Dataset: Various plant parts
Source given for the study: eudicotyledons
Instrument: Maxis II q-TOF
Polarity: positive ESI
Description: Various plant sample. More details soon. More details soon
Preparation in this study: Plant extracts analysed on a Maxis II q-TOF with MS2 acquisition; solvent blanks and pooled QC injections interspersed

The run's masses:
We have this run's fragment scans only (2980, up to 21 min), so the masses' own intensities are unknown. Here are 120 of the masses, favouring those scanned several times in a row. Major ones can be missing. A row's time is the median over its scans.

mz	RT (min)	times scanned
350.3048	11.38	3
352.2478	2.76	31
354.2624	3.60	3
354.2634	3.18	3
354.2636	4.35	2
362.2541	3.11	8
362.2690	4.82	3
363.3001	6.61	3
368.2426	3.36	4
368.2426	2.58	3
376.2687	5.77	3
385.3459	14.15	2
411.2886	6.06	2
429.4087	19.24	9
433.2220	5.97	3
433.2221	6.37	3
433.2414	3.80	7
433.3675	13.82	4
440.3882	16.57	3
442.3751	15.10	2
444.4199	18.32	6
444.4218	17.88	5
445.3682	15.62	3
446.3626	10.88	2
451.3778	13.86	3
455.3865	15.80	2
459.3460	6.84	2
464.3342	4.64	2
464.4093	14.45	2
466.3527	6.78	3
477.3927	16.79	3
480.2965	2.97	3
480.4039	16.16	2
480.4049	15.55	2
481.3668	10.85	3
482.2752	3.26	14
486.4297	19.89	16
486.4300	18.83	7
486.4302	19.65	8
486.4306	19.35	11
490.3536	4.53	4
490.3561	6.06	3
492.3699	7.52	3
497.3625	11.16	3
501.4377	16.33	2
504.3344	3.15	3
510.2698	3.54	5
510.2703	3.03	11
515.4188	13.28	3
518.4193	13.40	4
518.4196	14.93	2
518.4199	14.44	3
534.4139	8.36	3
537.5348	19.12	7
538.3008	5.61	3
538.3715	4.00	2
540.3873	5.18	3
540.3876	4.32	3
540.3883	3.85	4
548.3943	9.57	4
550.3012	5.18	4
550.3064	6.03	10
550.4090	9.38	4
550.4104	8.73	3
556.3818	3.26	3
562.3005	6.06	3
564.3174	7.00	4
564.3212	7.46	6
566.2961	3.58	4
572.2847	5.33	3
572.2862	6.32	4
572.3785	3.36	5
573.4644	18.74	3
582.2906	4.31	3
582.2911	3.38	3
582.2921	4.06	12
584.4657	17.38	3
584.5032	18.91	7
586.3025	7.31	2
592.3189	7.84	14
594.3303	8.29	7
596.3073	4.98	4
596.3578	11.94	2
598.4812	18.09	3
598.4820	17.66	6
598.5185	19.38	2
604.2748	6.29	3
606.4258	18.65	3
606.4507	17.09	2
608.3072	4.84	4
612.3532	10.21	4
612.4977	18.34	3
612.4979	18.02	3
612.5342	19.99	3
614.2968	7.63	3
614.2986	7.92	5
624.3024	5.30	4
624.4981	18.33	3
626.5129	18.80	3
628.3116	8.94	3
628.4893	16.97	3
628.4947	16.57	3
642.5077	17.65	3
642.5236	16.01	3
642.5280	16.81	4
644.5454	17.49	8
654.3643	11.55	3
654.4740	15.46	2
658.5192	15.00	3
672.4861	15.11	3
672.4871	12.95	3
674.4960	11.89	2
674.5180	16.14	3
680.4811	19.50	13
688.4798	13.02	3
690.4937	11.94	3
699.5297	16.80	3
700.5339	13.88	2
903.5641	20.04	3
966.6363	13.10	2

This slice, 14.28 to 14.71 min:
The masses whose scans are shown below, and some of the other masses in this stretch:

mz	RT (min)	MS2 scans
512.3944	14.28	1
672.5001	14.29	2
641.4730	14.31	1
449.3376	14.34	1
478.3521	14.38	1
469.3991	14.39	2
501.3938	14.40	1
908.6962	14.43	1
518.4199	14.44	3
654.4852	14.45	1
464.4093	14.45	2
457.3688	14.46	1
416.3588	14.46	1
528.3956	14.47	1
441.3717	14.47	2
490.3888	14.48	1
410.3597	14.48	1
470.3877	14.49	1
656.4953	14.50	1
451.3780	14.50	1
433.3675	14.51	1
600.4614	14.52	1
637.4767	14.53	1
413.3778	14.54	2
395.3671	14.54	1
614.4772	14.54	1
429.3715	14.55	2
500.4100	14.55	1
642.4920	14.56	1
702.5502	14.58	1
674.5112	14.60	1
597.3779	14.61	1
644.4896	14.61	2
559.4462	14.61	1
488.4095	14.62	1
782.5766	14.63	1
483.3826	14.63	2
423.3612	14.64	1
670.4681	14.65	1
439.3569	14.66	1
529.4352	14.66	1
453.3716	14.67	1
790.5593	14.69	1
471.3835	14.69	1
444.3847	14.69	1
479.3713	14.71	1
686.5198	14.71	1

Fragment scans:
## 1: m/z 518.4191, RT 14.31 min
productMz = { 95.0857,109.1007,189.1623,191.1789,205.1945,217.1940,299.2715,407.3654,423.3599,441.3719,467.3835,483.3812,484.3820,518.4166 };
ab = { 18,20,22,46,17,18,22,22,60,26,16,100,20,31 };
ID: The ion is C32H56NO4+. Confidence 0.99.
Annotated peaks: 95.0857 C7H11+; 109.1007 C8H13+; 205.1945 C15H25+; 217.1940 C16H25+; 299.2715 C22H35+; 407.3654 C30H47+; 423.3599 C30H47O+; 441.3719 C30H49O2+ loss of C2H7NO2; 483.3812 C32H51O3+ loss of H2O + NH3; 518.4166 C32H56NO4+ precursor

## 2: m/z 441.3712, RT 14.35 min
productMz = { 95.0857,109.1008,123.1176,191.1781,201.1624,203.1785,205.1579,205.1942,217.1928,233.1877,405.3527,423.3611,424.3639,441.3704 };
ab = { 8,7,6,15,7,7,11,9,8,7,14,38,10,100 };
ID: The ion is C30H49O2+. Confidence 1.00.
Annotated peaks: 95.0857 C7H11+; 109.1008 C8H13+; 201.1624 C15H21+; 205.1579 C14H21O+; 205.1942 C15H25+; 217.1928 C16H25+; 233.1877 C16H25O+; 405.3527 C30H45+ loss of 2 H2O; 423.3611 C30H47O+ loss of H2O; 441.3704 C30H49O2+ precursor

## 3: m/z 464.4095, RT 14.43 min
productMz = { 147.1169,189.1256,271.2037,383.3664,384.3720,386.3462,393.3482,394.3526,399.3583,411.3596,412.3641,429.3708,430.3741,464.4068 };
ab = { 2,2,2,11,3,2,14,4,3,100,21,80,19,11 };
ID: Likely formula C29H50O3 ([M+NH4]+, ion C29H54NO3+). Confidence 0.96.
Annotated peaks: 383.3664 C28H47+; 393.3482 C29H45+; 411.3596 C29H47O+ loss of 2 H2O + NH3; 429.3708 C29H49O2+ loss of H2O + NH3; 464.4068 C29H54NO3+ precursor

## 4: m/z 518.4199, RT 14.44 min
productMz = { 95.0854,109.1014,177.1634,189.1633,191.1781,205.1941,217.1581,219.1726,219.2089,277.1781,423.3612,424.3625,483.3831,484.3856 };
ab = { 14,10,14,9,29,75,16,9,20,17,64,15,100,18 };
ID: Likely formula C32H52O4 ([M+NH4]+, ion C32H56NO4+). Confidence 0.98. Likely class: Prenol lipids.
Annotated peaks: 95.0854 C7H11+; 109.1014 C8H13+; 177.1634 C13H21+; 205.1941 C15H25+; 217.1581 C15H21O+; 219.1726 C15H23O+; 219.2089 C16H27+; 277.1781 C17H25O3+; 423.3612 C30H47O+; 483.3831 C32H51O3+ loss of H2O + NH3

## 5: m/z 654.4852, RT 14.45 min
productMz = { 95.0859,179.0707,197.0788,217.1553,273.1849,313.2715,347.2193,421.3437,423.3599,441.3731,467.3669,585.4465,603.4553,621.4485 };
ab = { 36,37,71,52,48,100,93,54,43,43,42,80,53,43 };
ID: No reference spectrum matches. No formula scored well. Low-mass fragments fit 95.0859 C7H11+.

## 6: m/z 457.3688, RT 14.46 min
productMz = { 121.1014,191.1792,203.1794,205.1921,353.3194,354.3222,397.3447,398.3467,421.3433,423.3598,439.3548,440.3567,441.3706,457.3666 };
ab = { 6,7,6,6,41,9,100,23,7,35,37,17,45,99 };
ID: The ion is C30H49O3+. This scan alone may not settle the call. Confidence 0.98.
Annotated peaks: 353.3194 C26H41+; 397.3447 C28H45O+ loss of C2H4O2; 421.3433 C30H45O+ loss of 2 H2O; 439.3548 C30H47O2+ loss of H2O; 457.3666 C30H49O3+ precursor

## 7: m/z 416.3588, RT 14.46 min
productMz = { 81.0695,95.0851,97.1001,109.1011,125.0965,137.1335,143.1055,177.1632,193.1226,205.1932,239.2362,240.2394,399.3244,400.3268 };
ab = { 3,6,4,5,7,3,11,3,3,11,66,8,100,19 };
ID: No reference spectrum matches. Ranked ion formulas (unconfirmed): C26H46N3O+, score 0.53. Top candidate: [M+H]+ of C26H45N3O. If C26H46N3O+: peaks explained: 239.2362 C16H31O+, 205.1932 C15H25+, 125.0965 C8H13O+, 109.1011 C8H13+, 95.0851 C7H11+.

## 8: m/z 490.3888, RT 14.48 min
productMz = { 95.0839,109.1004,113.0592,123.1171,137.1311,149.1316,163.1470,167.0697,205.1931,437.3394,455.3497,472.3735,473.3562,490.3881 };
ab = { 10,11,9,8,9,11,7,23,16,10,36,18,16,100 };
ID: The ion is C30H52NO4+. Confidence 0.99.
Annotated peaks: 95.0839 C7H11+; 109.1004 C8H13+; 113.0592 C6H9O2+; 137.1311 C10H17+; 167.0697 C9H11O3+; 205.1931 C15H25+; 437.3394 C30H45O2+ loss of 2 H2O + NH3; 455.3497 C30H47O3+ loss of H2O + NH3; 472.3735 C30H50NO3+ loss of H2O; 473.3562 C30H49O4+ loss of NH3; 490.3881 C30H52NO4+ precursor

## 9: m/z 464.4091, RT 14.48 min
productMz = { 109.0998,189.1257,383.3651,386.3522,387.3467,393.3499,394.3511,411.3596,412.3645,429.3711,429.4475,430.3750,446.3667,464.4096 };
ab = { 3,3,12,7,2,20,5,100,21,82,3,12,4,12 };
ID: Likely formula C29H50O3 ([M+NH4]+, ion C29H54NO3+). Confidence 0.95.
Annotated peaks: 383.3651 C28H47+; 393.3499 C29H45+; 411.3596 C29H47O+ loss of 2 H2O + NH3; 429.3711 C29H49O2+ loss of H2O + NH3; 464.4096 C29H54NO3+ precursor

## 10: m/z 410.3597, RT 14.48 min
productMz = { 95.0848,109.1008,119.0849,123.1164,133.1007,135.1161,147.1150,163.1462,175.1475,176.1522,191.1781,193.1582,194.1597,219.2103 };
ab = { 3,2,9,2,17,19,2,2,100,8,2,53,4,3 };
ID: The ion is C25H48NO3+. Confidence 0.97.
Annotated peaks: 119.0849 C9H11+; 133.1007 C10H13+; 175.1475 C13H19+; 193.1582 C13H21O+

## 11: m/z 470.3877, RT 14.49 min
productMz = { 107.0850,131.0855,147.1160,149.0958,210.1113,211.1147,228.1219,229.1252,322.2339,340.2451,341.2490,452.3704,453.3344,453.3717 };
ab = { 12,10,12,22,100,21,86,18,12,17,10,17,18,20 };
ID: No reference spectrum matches. Ranked ion formulas (unconfirmed): C27H52NO5+, score 0.14.

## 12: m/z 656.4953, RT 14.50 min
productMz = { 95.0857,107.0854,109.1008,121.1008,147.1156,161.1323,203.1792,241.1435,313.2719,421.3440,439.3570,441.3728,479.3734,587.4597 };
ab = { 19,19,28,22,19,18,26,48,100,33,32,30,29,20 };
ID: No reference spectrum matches. No formula scored well.

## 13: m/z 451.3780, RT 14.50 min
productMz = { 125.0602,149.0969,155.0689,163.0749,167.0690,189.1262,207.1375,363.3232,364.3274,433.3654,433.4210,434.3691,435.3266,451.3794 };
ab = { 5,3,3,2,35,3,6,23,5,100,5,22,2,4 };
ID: Likely formula C28H50O4 ([M+H]+, ion C28H51O4+). Confidence 0.79.
Annotated peaks: 125.0602 C7H9O2+; 167.0690 C9H11O3+; 207.1375 C13H19O2+; 363.3232 C24H43O2+ loss of C4H8O2; 433.3654 C28H49O3+ loss of H2O; 451.3794 C28H51O4+ precursor

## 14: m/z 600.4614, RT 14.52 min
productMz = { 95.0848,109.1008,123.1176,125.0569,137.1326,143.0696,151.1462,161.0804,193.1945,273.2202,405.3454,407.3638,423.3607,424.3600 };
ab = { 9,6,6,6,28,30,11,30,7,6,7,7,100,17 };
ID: Best ion formula, uncertain: C37H62NO5+. Confidence 0.57.
Annotated peaks: 95.0848 C7H11+; 109.1008 C8H13+; 137.1326 C10H17+; 143.0696 C7H11O3+; 151.1462 C11H19+; 161.0804 C7H13O4+; 193.1945 C14H25+; 273.2202 C19H29O+; 407.3638 C30H47+; 423.3607 C30H47O+; 424.3600 C29H46NO+
Chance of each structure: C=C(C)C1CCC2(COC(=O)CC(C)(C)CC(=O)O)CCC3(C)C(CCC4C5(C)CCC(=O)C(C)(C)C5CCC43C)C12 as [M+NH4]+, p=0.13; CCCC(=O)OC1CCC2(C)C(CCC3(C)C2CCC2C4C(C(C)C)CCC4(C(=O)NC(C)C(=O)O)CCC23C)C1(C)C as [M+H]+, p=0.06; CCCCC(=O)OC1CCC2(C)C(CCC3(C)C2CCC2C4C(C(C)C)CCC4(C(=O)NCC(=O)O)CCC23C)C1(C)C as [M+H]+, p=0.04; something else, p=0.77

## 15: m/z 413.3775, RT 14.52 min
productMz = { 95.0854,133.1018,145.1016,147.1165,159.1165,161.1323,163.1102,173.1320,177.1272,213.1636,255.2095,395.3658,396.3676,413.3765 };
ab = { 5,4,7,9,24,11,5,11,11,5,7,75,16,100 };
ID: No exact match. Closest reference: 7alpha-Hydroxycholesterol, CC(C)CCCC(C)C1CCC2C3C(O)C=C4CC(O)CCC4(C)C3CCC12C ([M+H-H2O]+ 385.3465), shifted by +28.0313 (+C2H4). That gives C29H49O+. The formula is firmer than the structure.
Annotated peaks: 95.0854 C7H11+; 133.1018 C10H13+; 145.1016 C11H13+; 147.1165 C11H15+; 159.1165 C12H15+; 163.1102 C11H15O+; 173.1320 C13H17+; 177.1272 C12H17O+; 213.1636 C16H21+; 255.2095 C19H27+; 395.3658 C29H47+ loss of H2O; 413.3765 C29H49O+ precursor

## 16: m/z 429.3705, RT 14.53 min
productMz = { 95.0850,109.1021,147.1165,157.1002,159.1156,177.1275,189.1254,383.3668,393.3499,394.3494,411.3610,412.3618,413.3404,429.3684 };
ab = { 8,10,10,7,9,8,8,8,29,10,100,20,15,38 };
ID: The ion is C29H49O2+. Confidence 1.00.
Annotated peaks: 95.0850 C7H11+; 109.1021 C8H13+; 147.1165 C11H15+; 157.1002 C12H13+; 159.1156 C12H15+; 177.1275 C12H17O+; 189.1254 C13H17O+; 383.3668 C28H47+ loss of CH2O2; 393.3499 C29H45+ loss of 2 H2O; 411.3610 C29H47O+ loss of H2O; 413.3404 C28H45O2+ loss of CH4; 429.3684 C29H49O2+ precursor

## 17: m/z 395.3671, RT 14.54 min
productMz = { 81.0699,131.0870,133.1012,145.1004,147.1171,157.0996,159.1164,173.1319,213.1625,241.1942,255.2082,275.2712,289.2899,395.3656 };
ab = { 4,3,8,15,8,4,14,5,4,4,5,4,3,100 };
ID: Best ion formula, uncertain: C29H47+. Confidence 0.88. Likely class: Steroids and steroid derivatives.
Annotated peaks: 81.0699 C6H9+; 131.0870 C10H11+; 133.1012 C10H13+; 145.1004 C11H13+; 147.1171 C11H15+; 157.0996 C12H13+; 159.1164 C12H15+; 173.1319 C13H17+; 213.1625 C16H21+; 241.1942 C18H25+; 255.2082 C19H27+; 275.2712 C20H35+; 289.2899 C21H37+; 395.3656 C29H47+ precursor
Chance of each structure: Ikshusterol, CCC(CCC(C)C1CCC2C3C(O)C=C4CC(O)CCC4(C)C3CCC12C)C(C)C as [M+H-2H2O]+, p=0.19; Stigmast-4-ene-3,6-diol, CCC(CCC(C)C1CCC2C3CC(O)C4=CC(O)CCC4(C)C3CCC12C)C(C)C as [M+H-2H2O]+, p=0.04; CCC(CCC(C)C1CCC2C3C=CC4=CC=CCC4(C)C3CCC12C)C(C)C as [M+H]+, p=0.04; something else, p=0.73

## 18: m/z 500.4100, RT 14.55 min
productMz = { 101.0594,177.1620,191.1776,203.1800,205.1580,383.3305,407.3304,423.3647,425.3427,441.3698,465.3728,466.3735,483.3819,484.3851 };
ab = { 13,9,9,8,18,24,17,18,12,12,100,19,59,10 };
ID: Best ion formula, uncertain: C32H54NO3+. Confidence 0.81.
Annotated peaks: 101.0594 C5H9O2+; 177.1620 C13H21+; 205.1580 C14H21O+; 383.3305 C27H43O+; 407.3304 C29H43O+; 423.3647 C30H47O+ loss of C2H7NO2; 425.3427 C29H45O2+ loss of C3H9NO; 441.3698 C30H49O2+ loss of C2H5NO; 465.3728 C32H49O2+ loss of H2O + NH3; 483.3819 C32H51O3+ loss of NH3

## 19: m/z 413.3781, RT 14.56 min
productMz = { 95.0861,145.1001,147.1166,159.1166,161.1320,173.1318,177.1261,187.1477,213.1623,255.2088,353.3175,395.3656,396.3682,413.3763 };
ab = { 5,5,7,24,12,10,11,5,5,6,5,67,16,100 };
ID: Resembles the [M+H-H2O]+ spectrum of 7alpha-Hydroxycholesterol (CC(C)CCCC(C)C1CCC2C3C(O)C=C4CC(O)CCC4(C)C3CCC12C, m/z 385.3465); the precursor differs by +C2H4. That gives C29H49O+.
Annotated peaks: 95.0861 C7H11+; 145.1001 C11H13+; 147.1166 C11H15+; 159.1166 C12H15+; 173.1318 C13H17+; 177.1261 C12H17O+; 187.1477 C14H19+; 213.1623 C16H21+; 255.2088 C19H27+; 353.3175 C26H41+ loss of C3H8O; 395.3656 C29H47+ loss of H2O; 413.3763 C29H49O+ precursor

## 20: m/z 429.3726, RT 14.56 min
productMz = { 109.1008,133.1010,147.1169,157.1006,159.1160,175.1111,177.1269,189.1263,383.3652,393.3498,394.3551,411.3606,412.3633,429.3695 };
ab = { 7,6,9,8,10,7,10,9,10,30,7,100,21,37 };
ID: Likely formula C29H48O2 ([M+H]+, ion C29H49O2+). Confidence 0.81.
Annotated peaks: 109.1008 C8H13+; 133.1010 C10H13+; 147.1169 C11H15+; 157.1006 C12H13+; 159.1160 C12H15+; 175.1111 C12H15O+; 177.1269 C12H17O+; 189.1263 C13H17O+; 383.3652 C28H47+ loss of CH2O2; 393.3498 C29H45+ loss of 2 H2O; 411.3606 C29H47O+ loss of H2O; 429.3695 C29H49O2+ precursor
Chance of each structure for C29H48O2 [M+H]+: CCC(CCC(C)C1CCC2C3C(=O)C=C4CC(O)CCC4(C)C3CCC12C)C(C)C, p=0.10; CCC(CCC(C)C1CCC2C3C(C=O)=C4CC(O)CCC4(C)C3CCC12C)C(C)C, p=0.08; Stigmastane-3,6-dione, CCC(CCC(C)C1CCC2C3CC(=O)C4CC(=O)CCC4(C)C3CCC12C)C(C)C, p=0.04; something else, p=0.78

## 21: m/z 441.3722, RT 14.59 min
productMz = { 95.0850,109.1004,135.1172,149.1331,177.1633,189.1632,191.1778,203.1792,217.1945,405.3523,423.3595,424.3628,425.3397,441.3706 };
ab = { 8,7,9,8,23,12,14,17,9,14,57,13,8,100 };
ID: The ion is C30H49O2+. Confidence 1.00.
Annotated peaks: 95.0850 C7H11+; 109.1004 C8H13+; 177.1633 C13H21+; 217.1945 C16H25+; 405.3523 C30H45+ loss of 2 H2O; 423.3595 C30H47O+ loss of H2O; 425.3397 C29H45O2+ loss of CH4; 441.3706 C30H49O2+ precursor

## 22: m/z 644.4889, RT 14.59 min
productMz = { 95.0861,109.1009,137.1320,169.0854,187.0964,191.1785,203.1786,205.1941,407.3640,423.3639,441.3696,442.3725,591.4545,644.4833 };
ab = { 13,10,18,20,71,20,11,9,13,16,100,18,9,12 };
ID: Likely formula C39H62O6 ([M+NH4]+, ion C39H66NO6+). Confidence 0.97. Likely class: Prenol lipids.
Annotated peaks: 95.0861 C7H11+; 109.1009 C8H13+; 137.1320 C10H17+; 169.0854 C9H13O3+; 187.0964 C9H15O4+; 205.1941 C15H25+; 407.3640 C30H47+; 423.3639 C30H47O+; 441.3696 C30H49O2+; 591.4545 C36H63O6+ loss of C3H3N; 644.4833 C39H66NO6+ precursor

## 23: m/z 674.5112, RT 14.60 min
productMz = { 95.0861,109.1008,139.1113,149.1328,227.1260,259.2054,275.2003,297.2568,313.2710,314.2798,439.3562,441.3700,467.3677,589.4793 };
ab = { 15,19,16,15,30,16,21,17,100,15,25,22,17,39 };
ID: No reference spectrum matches. Ranked ion formulas (unconfirmed): C37H73NO7P+, score 0.59. Top candidate: [M+H]+ of C37H72NO7P. If C37H73NO7P+: fragments: 439.3562 C23H52O5P+, 313.2710 C19H37O3+, 297.2568 C22H33+, 275.2003 C18H27O2+, 259.2054 C18H27O+, 227.1260 C12H19O4+, 139.1113 C9H15O+, 109.1008 C8H13+, 95.0861 C7H11+.

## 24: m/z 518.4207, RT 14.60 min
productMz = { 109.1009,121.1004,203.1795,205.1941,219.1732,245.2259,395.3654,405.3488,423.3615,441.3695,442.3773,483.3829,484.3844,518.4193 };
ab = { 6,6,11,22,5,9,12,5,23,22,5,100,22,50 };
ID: Likely formula C32H52O4 ([M+NH4]+, ion C32H56NO4+). Confidence 0.99. Likely class: Prenol lipids.
Annotated peaks: 109.1009 C8H13+; 205.1941 C15H25+; 219.1732 C15H23O+; 245.2259 C18H29+; 395.3654 C29H47+; 405.3488 C30H45+; 423.3615 C30H47O+; 441.3695 C30H49O2+ loss of C2H7NO2; 483.3829 C32H51O3+ loss of H2O + NH3; 518.4193 C32H56NO4+ precursor

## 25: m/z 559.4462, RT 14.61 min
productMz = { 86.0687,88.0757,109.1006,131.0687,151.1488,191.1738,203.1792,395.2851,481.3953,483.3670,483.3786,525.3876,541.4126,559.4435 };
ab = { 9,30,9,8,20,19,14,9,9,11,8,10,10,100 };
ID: The ion is C34H59N2O4+. Another ion of the same compound would help confirm this. Confidence 0.97.
Annotated peaks: 88.0757 C4H10NO+; 109.1006 C8H13+; 131.0687 C6H11O3+; 151.1488 C11H19+; 395.2851 C22H39N2O4+; 481.3953 C28H53N2O4+ loss of C6H6; 483.3786 C32H51O3+ loss of C2H8N2O; 559.4435 C34H59N2O4+ precursor

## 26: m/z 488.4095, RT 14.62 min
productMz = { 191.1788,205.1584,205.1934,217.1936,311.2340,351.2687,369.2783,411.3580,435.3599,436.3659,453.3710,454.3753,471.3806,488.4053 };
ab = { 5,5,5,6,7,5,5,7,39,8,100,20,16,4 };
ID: Likely formula C31H50O3 ([M+NH4]+, ion C31H54NO3+). Confidence 0.99.
Annotated peaks: 205.1584 C14H21O+; 205.1934 C15H25+; 217.1936 C16H25+; 411.3580 C29H47O+ loss of C2H7NO2; 435.3599 C31H47O+ loss of 2 H2O + NH3; 453.3710 C31H49O2+ loss of H2O + NH3; 471.3806 C31H51O3+ loss of NH3; 488.4053 C31H54NO3+ precursor

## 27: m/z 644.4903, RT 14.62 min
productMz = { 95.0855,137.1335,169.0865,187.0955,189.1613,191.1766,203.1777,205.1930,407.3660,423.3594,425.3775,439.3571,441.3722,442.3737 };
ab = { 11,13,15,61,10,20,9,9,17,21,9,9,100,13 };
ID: Likely formula C39H62O6 ([M+NH4]+, ion C39H66NO6+). Confidence 0.96. Likely class: Prenol lipids.
Annotated peaks: 95.0855 C7H11+; 137.1335 C10H17+; 169.0865 C9H13O3+; 187.0955 C9H15O4+; 205.1930 C15H25+; 407.3660 C30H47+; 423.3594 C30H47O+; 425.3775 C30H49O+; 439.3571 C30H47O2+; 441.3722 C30H49O2+

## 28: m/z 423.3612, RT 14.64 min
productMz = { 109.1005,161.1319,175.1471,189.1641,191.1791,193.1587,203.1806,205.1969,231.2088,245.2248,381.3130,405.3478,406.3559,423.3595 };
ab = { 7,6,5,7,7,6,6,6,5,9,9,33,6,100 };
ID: The ion is C30H47O+. Confidence 1.00.
Annotated peaks: 109.1005 C8H13+; 175.1471 C13H19+; 193.1587 C13H21O+; 205.1969 C15H25+; 231.2088 C17H27+; 245.2248 C18H29+; 381.3130 C27H41O+ loss of C3H6; 405.3478 C30H45+ loss of H2O; 423.3595 C30H47O+ precursor

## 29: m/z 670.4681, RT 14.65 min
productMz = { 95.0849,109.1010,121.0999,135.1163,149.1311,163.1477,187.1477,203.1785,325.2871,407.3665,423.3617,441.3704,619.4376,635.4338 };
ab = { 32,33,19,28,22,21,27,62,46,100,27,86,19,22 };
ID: Likely formula C40H60O7 ([M+NH4]+, ion C40H64NO7+). Confidence 0.85.
Annotated peaks: 95.0849 C7H11+; 109.1010 C8H13+; 187.1477 C14H19+; 325.2871 C24H37+; 407.3665 C30H47+; 423.3617 C30H47O+; 441.3704 C30H49O2+; 635.4338 C40H59O6+ loss of H2O + NH3

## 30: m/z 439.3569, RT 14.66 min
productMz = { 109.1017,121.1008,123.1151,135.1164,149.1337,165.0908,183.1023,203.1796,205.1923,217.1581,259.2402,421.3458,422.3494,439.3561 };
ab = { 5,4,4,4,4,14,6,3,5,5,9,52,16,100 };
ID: The ion is C30H47O2+. Confidence 0.99.
Annotated peaks: 109.1017 C8H13+; 165.0908 C10H13O2+; 205.1923 C15H25+; 217.1581 C15H21O+; 259.2402 C19H31+; 421.3458 C30H45O+ loss of H2O; 439.3561 C30H47O2+ precursor

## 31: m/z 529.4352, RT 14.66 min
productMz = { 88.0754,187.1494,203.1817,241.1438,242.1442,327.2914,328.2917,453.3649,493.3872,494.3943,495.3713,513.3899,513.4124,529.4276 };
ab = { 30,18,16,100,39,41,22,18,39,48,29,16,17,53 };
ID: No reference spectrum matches. No formula scored well. Neutral losses: H2O + NH3 to 494.3943. Low-mass fragments fit 88.0754 C4H10NO+.

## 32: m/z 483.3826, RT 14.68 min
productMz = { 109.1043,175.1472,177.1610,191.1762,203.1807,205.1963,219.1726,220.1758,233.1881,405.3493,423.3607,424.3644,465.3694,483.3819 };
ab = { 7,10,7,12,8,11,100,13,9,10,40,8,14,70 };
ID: The ion is C32H51O3+. Confidence 0.92.
Annotated peaks: 175.1472 C13H19+; 205.1963 C15H25+; 219.1726 C15H23O+; 233.1881 C16H25O+; 405.3493 C30H45+ loss of C2H6O3; 423.3607 C30H47O+ loss of C2H4O2; 465.3694 C32H49O2+ loss of H2O; 483.3819 C32H51O3+ precursor

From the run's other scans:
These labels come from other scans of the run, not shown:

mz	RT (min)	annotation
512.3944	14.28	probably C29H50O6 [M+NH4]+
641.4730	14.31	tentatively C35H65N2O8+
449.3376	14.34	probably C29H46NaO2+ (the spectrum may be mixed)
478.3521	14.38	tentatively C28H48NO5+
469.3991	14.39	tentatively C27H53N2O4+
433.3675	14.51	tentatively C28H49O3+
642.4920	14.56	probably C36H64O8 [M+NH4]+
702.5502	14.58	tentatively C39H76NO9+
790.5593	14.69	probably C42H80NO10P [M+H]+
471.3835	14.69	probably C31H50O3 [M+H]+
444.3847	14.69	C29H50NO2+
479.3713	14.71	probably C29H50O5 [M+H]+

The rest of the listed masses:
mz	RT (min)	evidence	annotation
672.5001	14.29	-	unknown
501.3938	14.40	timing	probably [M+H]+ of the molecule that gives 518.4199 (C32H52O4)
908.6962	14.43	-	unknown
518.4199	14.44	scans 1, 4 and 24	probably C32H52O4 [M+NH4]+
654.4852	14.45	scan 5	unknown
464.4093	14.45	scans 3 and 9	probably C29H50O3 [M+NH4]+
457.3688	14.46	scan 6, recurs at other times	probably C30H49O3+ (perhaps background, or a peak's tail)
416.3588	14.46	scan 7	unknown
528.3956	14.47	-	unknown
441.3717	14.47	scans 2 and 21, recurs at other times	C30H49O2+ (perhaps background, or a peak's tail)
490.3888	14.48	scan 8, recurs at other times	C30H52NO4+ (perhaps background, or a peak's tail)
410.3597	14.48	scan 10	C25H48NO3+
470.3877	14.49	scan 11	unknown
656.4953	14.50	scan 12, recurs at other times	unknown (perhaps background, or a peak's tail)
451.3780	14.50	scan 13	probably C28H50O4 [M+H]+
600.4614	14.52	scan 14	tentatively C37H62NO5+
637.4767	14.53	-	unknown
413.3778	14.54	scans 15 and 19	C29H49O+
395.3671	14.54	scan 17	tentatively C29H47+
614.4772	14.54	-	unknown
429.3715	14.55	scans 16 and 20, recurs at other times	probably C29H48O2 [M+H]+ (perhaps background, or a peak's tail)
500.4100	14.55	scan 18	tentatively C32H54NO3+
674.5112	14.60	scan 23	unknown
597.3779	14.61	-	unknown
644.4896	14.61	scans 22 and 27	probably C39H62O6 [M+NH4]+
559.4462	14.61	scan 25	probably C34H59N2O4+
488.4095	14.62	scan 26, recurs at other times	probably C31H50O3 [M+NH4]+ (perhaps background, or a peak's tail)
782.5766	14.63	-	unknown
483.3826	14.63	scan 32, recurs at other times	C32H51O3+ (perhaps background, or a peak's tail)
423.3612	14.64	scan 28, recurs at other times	C30H47O+ (perhaps background, or a peak's tail)
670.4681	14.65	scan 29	probably C40H60O7 [M+NH4]+
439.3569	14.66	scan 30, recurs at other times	C30H47O2+ (perhaps background, or a peak's tail)
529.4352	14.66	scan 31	unknown
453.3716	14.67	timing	probably [M+H-H2O]+ of the molecule that gives 471.3835 (C31H50O3)
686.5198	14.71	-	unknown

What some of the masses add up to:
- At 14.44 min, 2 masses probably come from one molecule, C32H52O4: 518.4199 [M+NH4]+ and 501.3938 [M+H]+.
- At 14.69 min, 2 masses probably come from one molecule, C31H50O3: 471.3835 [M+H]+ and 453.3716 [M+H-H2O]+.